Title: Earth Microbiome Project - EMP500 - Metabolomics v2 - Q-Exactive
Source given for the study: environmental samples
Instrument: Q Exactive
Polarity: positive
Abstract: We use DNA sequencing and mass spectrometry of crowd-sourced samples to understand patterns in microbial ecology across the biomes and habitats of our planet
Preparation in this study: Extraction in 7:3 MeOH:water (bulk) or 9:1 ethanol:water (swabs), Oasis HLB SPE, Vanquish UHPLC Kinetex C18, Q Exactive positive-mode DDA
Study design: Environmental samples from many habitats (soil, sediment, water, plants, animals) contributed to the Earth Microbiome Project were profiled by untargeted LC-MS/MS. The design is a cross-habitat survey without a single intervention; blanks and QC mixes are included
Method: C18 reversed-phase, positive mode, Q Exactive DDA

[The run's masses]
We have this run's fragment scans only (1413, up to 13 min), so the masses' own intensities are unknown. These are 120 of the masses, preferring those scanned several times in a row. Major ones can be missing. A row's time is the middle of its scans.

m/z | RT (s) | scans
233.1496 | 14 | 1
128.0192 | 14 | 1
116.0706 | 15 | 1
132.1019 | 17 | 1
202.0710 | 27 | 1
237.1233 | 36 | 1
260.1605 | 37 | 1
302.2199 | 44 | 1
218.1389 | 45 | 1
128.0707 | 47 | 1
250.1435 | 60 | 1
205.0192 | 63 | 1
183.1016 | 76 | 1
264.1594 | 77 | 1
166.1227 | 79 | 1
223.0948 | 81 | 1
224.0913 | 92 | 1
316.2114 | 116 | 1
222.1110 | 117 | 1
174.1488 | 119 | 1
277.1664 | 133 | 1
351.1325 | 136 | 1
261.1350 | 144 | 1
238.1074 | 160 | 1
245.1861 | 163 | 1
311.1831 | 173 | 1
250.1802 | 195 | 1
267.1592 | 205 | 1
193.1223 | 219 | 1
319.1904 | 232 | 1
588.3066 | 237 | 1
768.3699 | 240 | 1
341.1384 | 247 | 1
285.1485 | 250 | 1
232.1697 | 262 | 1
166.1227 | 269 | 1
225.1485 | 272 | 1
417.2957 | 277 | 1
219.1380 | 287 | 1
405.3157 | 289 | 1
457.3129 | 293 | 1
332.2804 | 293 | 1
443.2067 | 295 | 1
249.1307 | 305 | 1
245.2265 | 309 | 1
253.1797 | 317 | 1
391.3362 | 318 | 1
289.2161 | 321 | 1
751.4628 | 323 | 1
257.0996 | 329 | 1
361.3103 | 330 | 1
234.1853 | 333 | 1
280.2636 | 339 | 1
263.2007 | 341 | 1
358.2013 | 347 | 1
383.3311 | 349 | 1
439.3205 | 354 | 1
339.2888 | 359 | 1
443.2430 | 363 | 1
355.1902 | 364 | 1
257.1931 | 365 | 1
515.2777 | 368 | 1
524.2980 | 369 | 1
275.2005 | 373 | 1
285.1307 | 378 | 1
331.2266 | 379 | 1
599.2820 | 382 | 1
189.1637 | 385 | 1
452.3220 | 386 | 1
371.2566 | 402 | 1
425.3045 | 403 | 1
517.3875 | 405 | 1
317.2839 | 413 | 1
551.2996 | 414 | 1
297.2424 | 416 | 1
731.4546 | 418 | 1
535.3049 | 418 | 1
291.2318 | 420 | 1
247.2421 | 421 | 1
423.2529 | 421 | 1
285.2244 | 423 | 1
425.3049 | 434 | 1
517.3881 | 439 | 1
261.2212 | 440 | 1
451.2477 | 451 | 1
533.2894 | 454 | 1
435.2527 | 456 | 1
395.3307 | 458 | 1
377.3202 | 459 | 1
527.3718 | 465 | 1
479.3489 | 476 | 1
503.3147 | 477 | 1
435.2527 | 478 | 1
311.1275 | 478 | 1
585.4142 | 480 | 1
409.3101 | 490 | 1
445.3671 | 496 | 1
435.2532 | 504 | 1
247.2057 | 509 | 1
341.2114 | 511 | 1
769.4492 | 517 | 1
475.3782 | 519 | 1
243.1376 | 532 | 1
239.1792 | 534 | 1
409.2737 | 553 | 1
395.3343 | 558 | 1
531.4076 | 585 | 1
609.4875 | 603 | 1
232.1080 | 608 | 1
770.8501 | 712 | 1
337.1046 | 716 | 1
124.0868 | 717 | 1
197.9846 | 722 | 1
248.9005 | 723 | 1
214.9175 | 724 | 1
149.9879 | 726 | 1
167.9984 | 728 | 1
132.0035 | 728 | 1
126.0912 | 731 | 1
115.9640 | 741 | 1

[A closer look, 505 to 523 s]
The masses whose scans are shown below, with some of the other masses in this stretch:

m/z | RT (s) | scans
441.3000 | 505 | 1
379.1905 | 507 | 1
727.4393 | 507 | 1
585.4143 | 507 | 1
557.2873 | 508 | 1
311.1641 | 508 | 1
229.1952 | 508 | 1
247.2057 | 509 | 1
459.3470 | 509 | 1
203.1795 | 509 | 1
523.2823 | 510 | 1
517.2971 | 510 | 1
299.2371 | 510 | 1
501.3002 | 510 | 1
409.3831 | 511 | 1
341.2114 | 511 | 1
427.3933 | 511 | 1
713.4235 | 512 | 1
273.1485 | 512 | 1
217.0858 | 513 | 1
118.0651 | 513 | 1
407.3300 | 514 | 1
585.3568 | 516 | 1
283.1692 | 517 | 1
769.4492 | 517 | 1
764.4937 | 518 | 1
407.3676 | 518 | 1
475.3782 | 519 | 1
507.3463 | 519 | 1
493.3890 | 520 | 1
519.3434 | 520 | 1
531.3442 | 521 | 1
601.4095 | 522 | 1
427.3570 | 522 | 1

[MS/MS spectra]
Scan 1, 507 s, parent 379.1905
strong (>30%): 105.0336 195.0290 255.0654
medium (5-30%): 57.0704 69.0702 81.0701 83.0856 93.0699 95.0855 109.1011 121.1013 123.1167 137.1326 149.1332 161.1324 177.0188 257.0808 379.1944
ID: Tentative composition C24H27O4+.
Ranked candidates for C24H26O4 [M+H]+: albafuran A, CC(C)=CCCC(C)=CCc1c(O)cc(O)cc1-c1cc2ccc(O)cc2o1: 29%; Albafuran B, CC(C)=CCCC(C)=CCc1c(O)cc(-c2cc3ccc(O)cc3o2)cc1O: 4%; none of these: 67%

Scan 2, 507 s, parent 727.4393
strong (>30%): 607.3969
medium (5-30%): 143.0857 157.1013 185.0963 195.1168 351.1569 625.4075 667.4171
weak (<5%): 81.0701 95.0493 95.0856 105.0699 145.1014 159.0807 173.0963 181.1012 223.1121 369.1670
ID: Precursor loses C2H4O2 to 667.4171. [M+Na]+ of C40H64O10; a weak lead is C=CC(=CCC1(C)C(C)C(O)C(OC(=O)CCCCCCCCCCCCCCC)C23C(=CC(O)CC12)C(OC(C)=O)OC3OC(C)=O)CO or something close to it.
Ranked candidates for C40H64O10 [M+Na]+: C=CC(=CCC1(C)C(C)C(O)C(OC(=O)CCCCCCCCCCCCCCC)C23C(=CC(O)CC12)C(OC(C)=O)OC3OC(C)=O)CO: 9%; C=CC(=CCC1(C)C(C)C(OC(=O)CCCCCCCCCCCCCCC)C(O)C23C(=CC(O)CC12)C(OC(C)=O)OC3OC(C)=O)CO: 9%; none of these: 82%

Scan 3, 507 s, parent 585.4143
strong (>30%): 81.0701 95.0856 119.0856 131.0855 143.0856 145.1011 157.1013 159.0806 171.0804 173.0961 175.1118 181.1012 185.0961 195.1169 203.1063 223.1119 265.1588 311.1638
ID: Tentative composition C36H57O6+. This ion alone may not settle the call.

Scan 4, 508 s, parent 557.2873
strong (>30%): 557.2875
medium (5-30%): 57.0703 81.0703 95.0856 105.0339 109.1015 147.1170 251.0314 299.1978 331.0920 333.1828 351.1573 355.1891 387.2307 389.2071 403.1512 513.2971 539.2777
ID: Precursor loses H2O to 539.2777, CO2 to 513.2971. Small ions: 109.1015 C8H13+, 95.0856 C7H11+, 81.0703 C6H9+, 57.0703 C4H9+.

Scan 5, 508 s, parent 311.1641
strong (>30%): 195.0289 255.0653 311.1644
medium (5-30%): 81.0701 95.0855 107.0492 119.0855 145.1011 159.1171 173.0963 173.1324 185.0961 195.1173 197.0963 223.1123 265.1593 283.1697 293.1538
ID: Precursor loses H2O to 293.1538, CO to 283.1697, CH2O2 to 265.1593. Fragments: 293.1538 C20H21O2+, 265.1593 C19H21O+, 81.0701 C6H9+. Composition C20H23O3+; not identified further.

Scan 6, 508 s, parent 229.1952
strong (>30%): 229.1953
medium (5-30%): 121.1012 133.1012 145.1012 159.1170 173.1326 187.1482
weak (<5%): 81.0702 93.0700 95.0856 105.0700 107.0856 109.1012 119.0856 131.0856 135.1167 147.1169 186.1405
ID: Peaks explained: 187.1482 C14H19+, 173.1326 C13H17+, 131.0856 C10H11+, 119.0856 C9H11+, 107.0856 C8H11+, 95.0856 C7H11+. Composition C17H25+; not identified further.

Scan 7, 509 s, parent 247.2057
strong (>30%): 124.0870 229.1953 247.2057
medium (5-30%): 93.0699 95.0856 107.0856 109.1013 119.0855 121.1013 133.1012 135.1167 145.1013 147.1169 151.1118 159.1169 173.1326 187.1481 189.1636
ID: Precursor loses H2O to 229.1953. Composition C17H27O+; not identified further.
Ranked candidates for C17H26O [M+H]+: CC(=O)CC1(C)C2CC3(CC=C2C)C(C)CCC13: 13%; CCC=CCC=CCC=CCC=CCCC(C)=O (in silico): 3%; none of these: 84%

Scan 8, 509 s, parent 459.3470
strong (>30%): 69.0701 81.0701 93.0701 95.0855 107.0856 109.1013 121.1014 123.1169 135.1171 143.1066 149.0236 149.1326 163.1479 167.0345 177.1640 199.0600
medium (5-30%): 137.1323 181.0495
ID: Tentative composition C29H47O4+.

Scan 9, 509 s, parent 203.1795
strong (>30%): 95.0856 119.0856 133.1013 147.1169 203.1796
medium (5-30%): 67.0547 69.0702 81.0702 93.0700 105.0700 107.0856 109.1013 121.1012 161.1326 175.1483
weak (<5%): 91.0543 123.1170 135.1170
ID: Assigned ions: 119.0856 C9H11+, 109.1013 C8H13+, 95.0856 C7H11+. Composition C15H23+; not identified further.

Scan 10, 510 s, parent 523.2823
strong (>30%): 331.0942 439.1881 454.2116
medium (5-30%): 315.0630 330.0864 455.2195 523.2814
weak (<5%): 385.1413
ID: Likely formula C33H40O4 ([M+Na]+, ion C33H40NaO4+).
Ranked candidates for C33H40O4 [M+Na]+: CC(C)=CCC1CC2(CC=C(C)C)C(=O)C3=C(OC(C)(C)C=C3)C(C(=O)c3ccccc3)(C2=O)C1(C)C: 9%; CC(C)=CCCC(C)=CCC1(CC=C(C)C)C(O)=C(C(=O)c2ccccc2)C(=O)C2=C1OC(C)(C)C=C2 (in silico): 7%; C=C(C)C1CC23CC(CC=C(C)C)C(C)(C)C(CC=C(C)C)(C(=O)C(C(=O)c4ccccc4)=C2O1)C3=O: 4%; CC(C)=CCC1CC2(CC=C(C)C)C(=O)c3c(oc4ccccc4c3=O)C(CC=C(C)C)(C2=O)C1(C)C (in silico): 3%; none of these: 77%

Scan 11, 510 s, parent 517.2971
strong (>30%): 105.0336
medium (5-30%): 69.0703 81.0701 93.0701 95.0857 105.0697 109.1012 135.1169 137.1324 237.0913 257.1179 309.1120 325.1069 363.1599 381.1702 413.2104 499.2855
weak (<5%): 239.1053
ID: Small ions: 137.1324 C10H17+, 105.0697 C8H9+, 95.0857 C7H11+, 81.0701 C6H9+, 69.0703 C5H9+.

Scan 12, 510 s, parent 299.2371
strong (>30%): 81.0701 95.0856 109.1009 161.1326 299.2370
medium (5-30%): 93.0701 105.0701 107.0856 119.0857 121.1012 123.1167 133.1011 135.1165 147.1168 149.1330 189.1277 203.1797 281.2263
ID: Composition C21H31O+; not identified further.

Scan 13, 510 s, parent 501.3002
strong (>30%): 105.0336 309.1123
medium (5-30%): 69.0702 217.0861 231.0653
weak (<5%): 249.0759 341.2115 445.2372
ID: Comes out with scan 10, and the two masses fit one molecule, C33H40O4, as [M+Na]+ there and [M+H]+ here. The ion is then C33H41O4+.

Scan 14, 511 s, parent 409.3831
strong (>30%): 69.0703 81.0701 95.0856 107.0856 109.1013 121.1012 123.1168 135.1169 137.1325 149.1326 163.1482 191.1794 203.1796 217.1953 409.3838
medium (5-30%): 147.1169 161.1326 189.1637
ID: Assigned ions: 191.1794 C14H23+, 149.1326 C11H17+, 109.1013 C8H13+, 95.0856 C7H11+. Composition C30H49+; not identified further.

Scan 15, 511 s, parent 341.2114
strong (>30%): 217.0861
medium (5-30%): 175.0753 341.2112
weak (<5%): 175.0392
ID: Composition C22H29O3+; not identified further.

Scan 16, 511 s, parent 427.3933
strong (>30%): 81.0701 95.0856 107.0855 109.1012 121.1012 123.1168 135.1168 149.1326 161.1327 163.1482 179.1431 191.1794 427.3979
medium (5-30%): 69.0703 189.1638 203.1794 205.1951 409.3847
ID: Fragment formulas: 149.1326 C11H17+, 109.1012 C8H13+, 95.0856 C7H11+. Likely formula C30H50O ([M+H]+, ion C30H51O+).
Ranked candidates for C30H50O [M+H]+: Friedelin, CC1C(=O)CCC2C1(C)CCC1C2(C)CCC2(C)C3CC(C)(C)CCC3(C)CCC12C: 48%; Germanicol, CC1(C)C=C2C3CCC4C5(C)CCC(O)C(C)(C)C5CCC4(C)C3(C)CCC2(C)CC1: 8%; CC1C(=O)CCC2C1(C)CCC1(C)C3(C)CCC4(C)CCC(C)(C)CC4C3CCC21C: 5%; CC1CC(C)(C)CC2C1CCC1(C)C3CCC4(C)C(C)C(=O)CCC4C3(C)CCC21C: 3%; none of these: 36%

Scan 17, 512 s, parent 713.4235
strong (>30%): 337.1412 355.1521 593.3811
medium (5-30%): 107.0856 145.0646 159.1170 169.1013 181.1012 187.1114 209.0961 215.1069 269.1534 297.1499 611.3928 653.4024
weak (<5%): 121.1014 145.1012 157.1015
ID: Precursor loses C2H4O2 to 653.4024. Small ions: 169.1013 C13H13+, 107.0856 C8H11+.

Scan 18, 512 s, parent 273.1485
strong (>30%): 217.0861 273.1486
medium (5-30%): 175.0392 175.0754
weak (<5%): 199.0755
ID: Composition C17H21O3+; not identified further.
Ranked candidates for C17H20O3 [M+H]+: CCCc1cc(=O)oc2cc3c(cc12)CCC(C)(C)O3: 10%; CC(C)=CCc1cc(C(=O)O)cc2c1OC(C)(C)C=C2: 4%; none of these: 86%

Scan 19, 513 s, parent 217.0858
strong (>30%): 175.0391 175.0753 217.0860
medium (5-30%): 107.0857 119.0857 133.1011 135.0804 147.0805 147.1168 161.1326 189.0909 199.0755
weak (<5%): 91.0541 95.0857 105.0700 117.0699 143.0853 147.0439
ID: Peaks explained: 199.0755 C13H11O2+, 175.0753 C11H11O2+, 175.0391 C10H7O3+, 135.0804 C9H11O+. Composition C13H13O3+; not identified further.

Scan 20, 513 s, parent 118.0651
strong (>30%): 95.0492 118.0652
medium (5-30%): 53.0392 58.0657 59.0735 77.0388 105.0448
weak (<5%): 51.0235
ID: Fragments: 77.0388 C6H5+, 53.0392 C4H5+, 51.0235 C4H3+. Tentative composition C8H8N+.

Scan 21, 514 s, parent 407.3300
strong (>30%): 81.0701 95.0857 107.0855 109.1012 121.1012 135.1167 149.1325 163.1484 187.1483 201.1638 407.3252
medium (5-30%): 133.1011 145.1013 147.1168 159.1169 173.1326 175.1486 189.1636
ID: Formula candidates: C29H43O+, score 0.66. Under C29H43O+: fragments: 201.1638 C15H21+, 187.1483 C14H19+.

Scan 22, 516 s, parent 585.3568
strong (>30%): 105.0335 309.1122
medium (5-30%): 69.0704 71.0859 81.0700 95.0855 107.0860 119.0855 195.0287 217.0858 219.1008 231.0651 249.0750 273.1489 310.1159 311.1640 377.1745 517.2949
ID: Tentative composition C38H49O5+.

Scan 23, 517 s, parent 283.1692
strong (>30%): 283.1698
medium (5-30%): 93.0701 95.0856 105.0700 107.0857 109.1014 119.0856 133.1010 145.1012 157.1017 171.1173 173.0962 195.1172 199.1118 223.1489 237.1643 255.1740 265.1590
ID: Composition C19H23O2+; not identified further.

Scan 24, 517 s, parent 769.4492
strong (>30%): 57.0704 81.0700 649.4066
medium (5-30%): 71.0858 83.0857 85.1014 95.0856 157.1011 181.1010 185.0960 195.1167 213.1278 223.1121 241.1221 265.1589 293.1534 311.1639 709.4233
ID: Tentative composition C42H66NaO11+. This ion alone may not settle the call.

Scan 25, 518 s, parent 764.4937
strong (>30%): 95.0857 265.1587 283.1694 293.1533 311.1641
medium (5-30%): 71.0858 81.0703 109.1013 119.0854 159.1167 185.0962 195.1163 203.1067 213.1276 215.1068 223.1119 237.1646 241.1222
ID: Likely formula C42H66O11 ([M+NH4]+, ion C42H70NO11+).

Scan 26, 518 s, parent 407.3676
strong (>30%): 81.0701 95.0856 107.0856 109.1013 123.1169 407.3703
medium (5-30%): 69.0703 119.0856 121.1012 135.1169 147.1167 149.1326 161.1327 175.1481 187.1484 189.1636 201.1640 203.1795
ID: Small ions: 123.1169 C9H15+, 109.1013 C8H13+, 107.0856 C8H11+, 95.0856 C7H11+, 81.0701 C6H9+. Formula candidates: C30H47+, score 0.89.

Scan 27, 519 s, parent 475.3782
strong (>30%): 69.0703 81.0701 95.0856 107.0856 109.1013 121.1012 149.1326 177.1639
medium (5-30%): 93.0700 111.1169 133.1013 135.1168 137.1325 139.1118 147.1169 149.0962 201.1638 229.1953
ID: Level 3: related to the [M+H]+ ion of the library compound, CC(C(O)C=CC(C)(C)O)C1CCC2(C)C3C(=O)C=C4C(CCC(O)C4(C)C)C3(C)CCC12C, with +H2 (+2.0157 Da). 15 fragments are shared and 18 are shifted. Formula C30H50O4, [M+H]+. The scaffold is a hypothesis.

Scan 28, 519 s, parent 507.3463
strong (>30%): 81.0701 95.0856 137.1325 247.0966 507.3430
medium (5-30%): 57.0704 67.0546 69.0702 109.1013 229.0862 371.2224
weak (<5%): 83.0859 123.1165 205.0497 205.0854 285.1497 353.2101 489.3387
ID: Tentative composition C33H47O4+.

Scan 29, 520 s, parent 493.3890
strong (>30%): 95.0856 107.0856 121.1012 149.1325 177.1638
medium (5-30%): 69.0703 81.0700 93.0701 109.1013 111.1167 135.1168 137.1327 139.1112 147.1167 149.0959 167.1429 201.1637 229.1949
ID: Fragments: 177.1638 C13H21+, 149.1325 C11H17+, 109.1013 C8H13+, 107.0856 C8H11+, 95.0856 C7H11+, 81.0700 C6H9+. Likely formula C30H52O5 ([M+H]+, ion C30H53O5+).

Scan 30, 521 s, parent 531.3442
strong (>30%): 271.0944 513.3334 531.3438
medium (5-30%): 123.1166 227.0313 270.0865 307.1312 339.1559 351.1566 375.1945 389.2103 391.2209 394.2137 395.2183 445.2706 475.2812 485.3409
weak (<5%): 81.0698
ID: Elutes with scan 29, and together they fit one molecule, C30H52O5, as [M+H]+ there and [M+K]+ here. So this ion is probably C30H52KO5+.

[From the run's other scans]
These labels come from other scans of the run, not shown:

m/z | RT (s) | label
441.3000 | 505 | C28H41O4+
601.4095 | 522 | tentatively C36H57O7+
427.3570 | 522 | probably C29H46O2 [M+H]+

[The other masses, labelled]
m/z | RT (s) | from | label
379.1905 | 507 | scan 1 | tentatively C24H27O4+
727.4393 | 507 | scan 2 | tentatively C=CC(=CCC1(C)C(C)C(O)C(OC(=O)CCCCCCCCCCCCCCC)C23C(=CC(O)CC12)C(OC(C)=O)OC3OC(C)=O)CO or an isomer, C40H64O10 [M+Na]+
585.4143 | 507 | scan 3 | tentatively C36H57O6+
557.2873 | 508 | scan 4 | unknown
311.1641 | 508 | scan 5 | C20H23O3+
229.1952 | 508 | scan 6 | C17H25+
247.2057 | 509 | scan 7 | C17H27O+
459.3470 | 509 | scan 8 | tentatively C29H47O4+
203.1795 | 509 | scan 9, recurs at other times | C15H23+ (perhaps background, or a peak's tail)
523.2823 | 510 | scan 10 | probably C33H40O4 [M+Na]+
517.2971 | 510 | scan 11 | unknown
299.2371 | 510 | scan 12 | C21H31O+
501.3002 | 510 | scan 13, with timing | probably [M+H]+ of the molecule that gives 523.2823 (C33H40O4)
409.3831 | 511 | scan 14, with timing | probably [M+H-H2O]+ of the molecule that gives 427.3933 (C30H50O)
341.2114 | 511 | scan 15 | C22H29O3+
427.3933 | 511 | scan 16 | probably C30H50O [M+H]+
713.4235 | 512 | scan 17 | unknown
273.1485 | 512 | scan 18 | C17H21O3+
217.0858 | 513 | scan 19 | C13H13O3+
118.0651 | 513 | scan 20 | tentatively C8H8N+
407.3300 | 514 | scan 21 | unknown
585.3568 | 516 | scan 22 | tentatively C38H49O5+
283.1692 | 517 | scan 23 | C19H23O2+
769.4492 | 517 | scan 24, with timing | probably [M+Na]+ of the molecule that gives 764.4937 (C42H66O11)
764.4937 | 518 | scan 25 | probably C42H66O11 [M+NH4]+
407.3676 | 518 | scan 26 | unknown
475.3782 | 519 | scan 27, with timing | probably [M+H-H2O]+ of the molecule that gives 493.3890 (C30H52O5)
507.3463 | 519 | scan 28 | tentatively C33H47O4+
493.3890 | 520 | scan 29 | probably C30H52O5 [M+H]+
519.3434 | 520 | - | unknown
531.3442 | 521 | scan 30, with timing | probably [M+K]+ of the molecule that gives 493.3890 (C30H52O5)

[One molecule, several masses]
- At 510 s, 2 masses probably come from one molecule, C33H40O4: 523.2823 [M+Na]+ and 501.3002 [M+H]+.
- At 511 s, 2 masses probably come from one molecule, C30H50O: 427.3933 [M+H]+ and 409.3831 [M+H-H2O]+.
- At 518 s, 2 masses probably come from one molecule, C42H66O11: 764.4937 [M+NH4]+ and 769.4492 [M+Na]+.
- At 520 s, 3 masses probably come from one molecule, C30H52O5: 493.3890 [M+H]+, 531.3442 [M+K]+ and 475.3782 [M+H-H2O]+.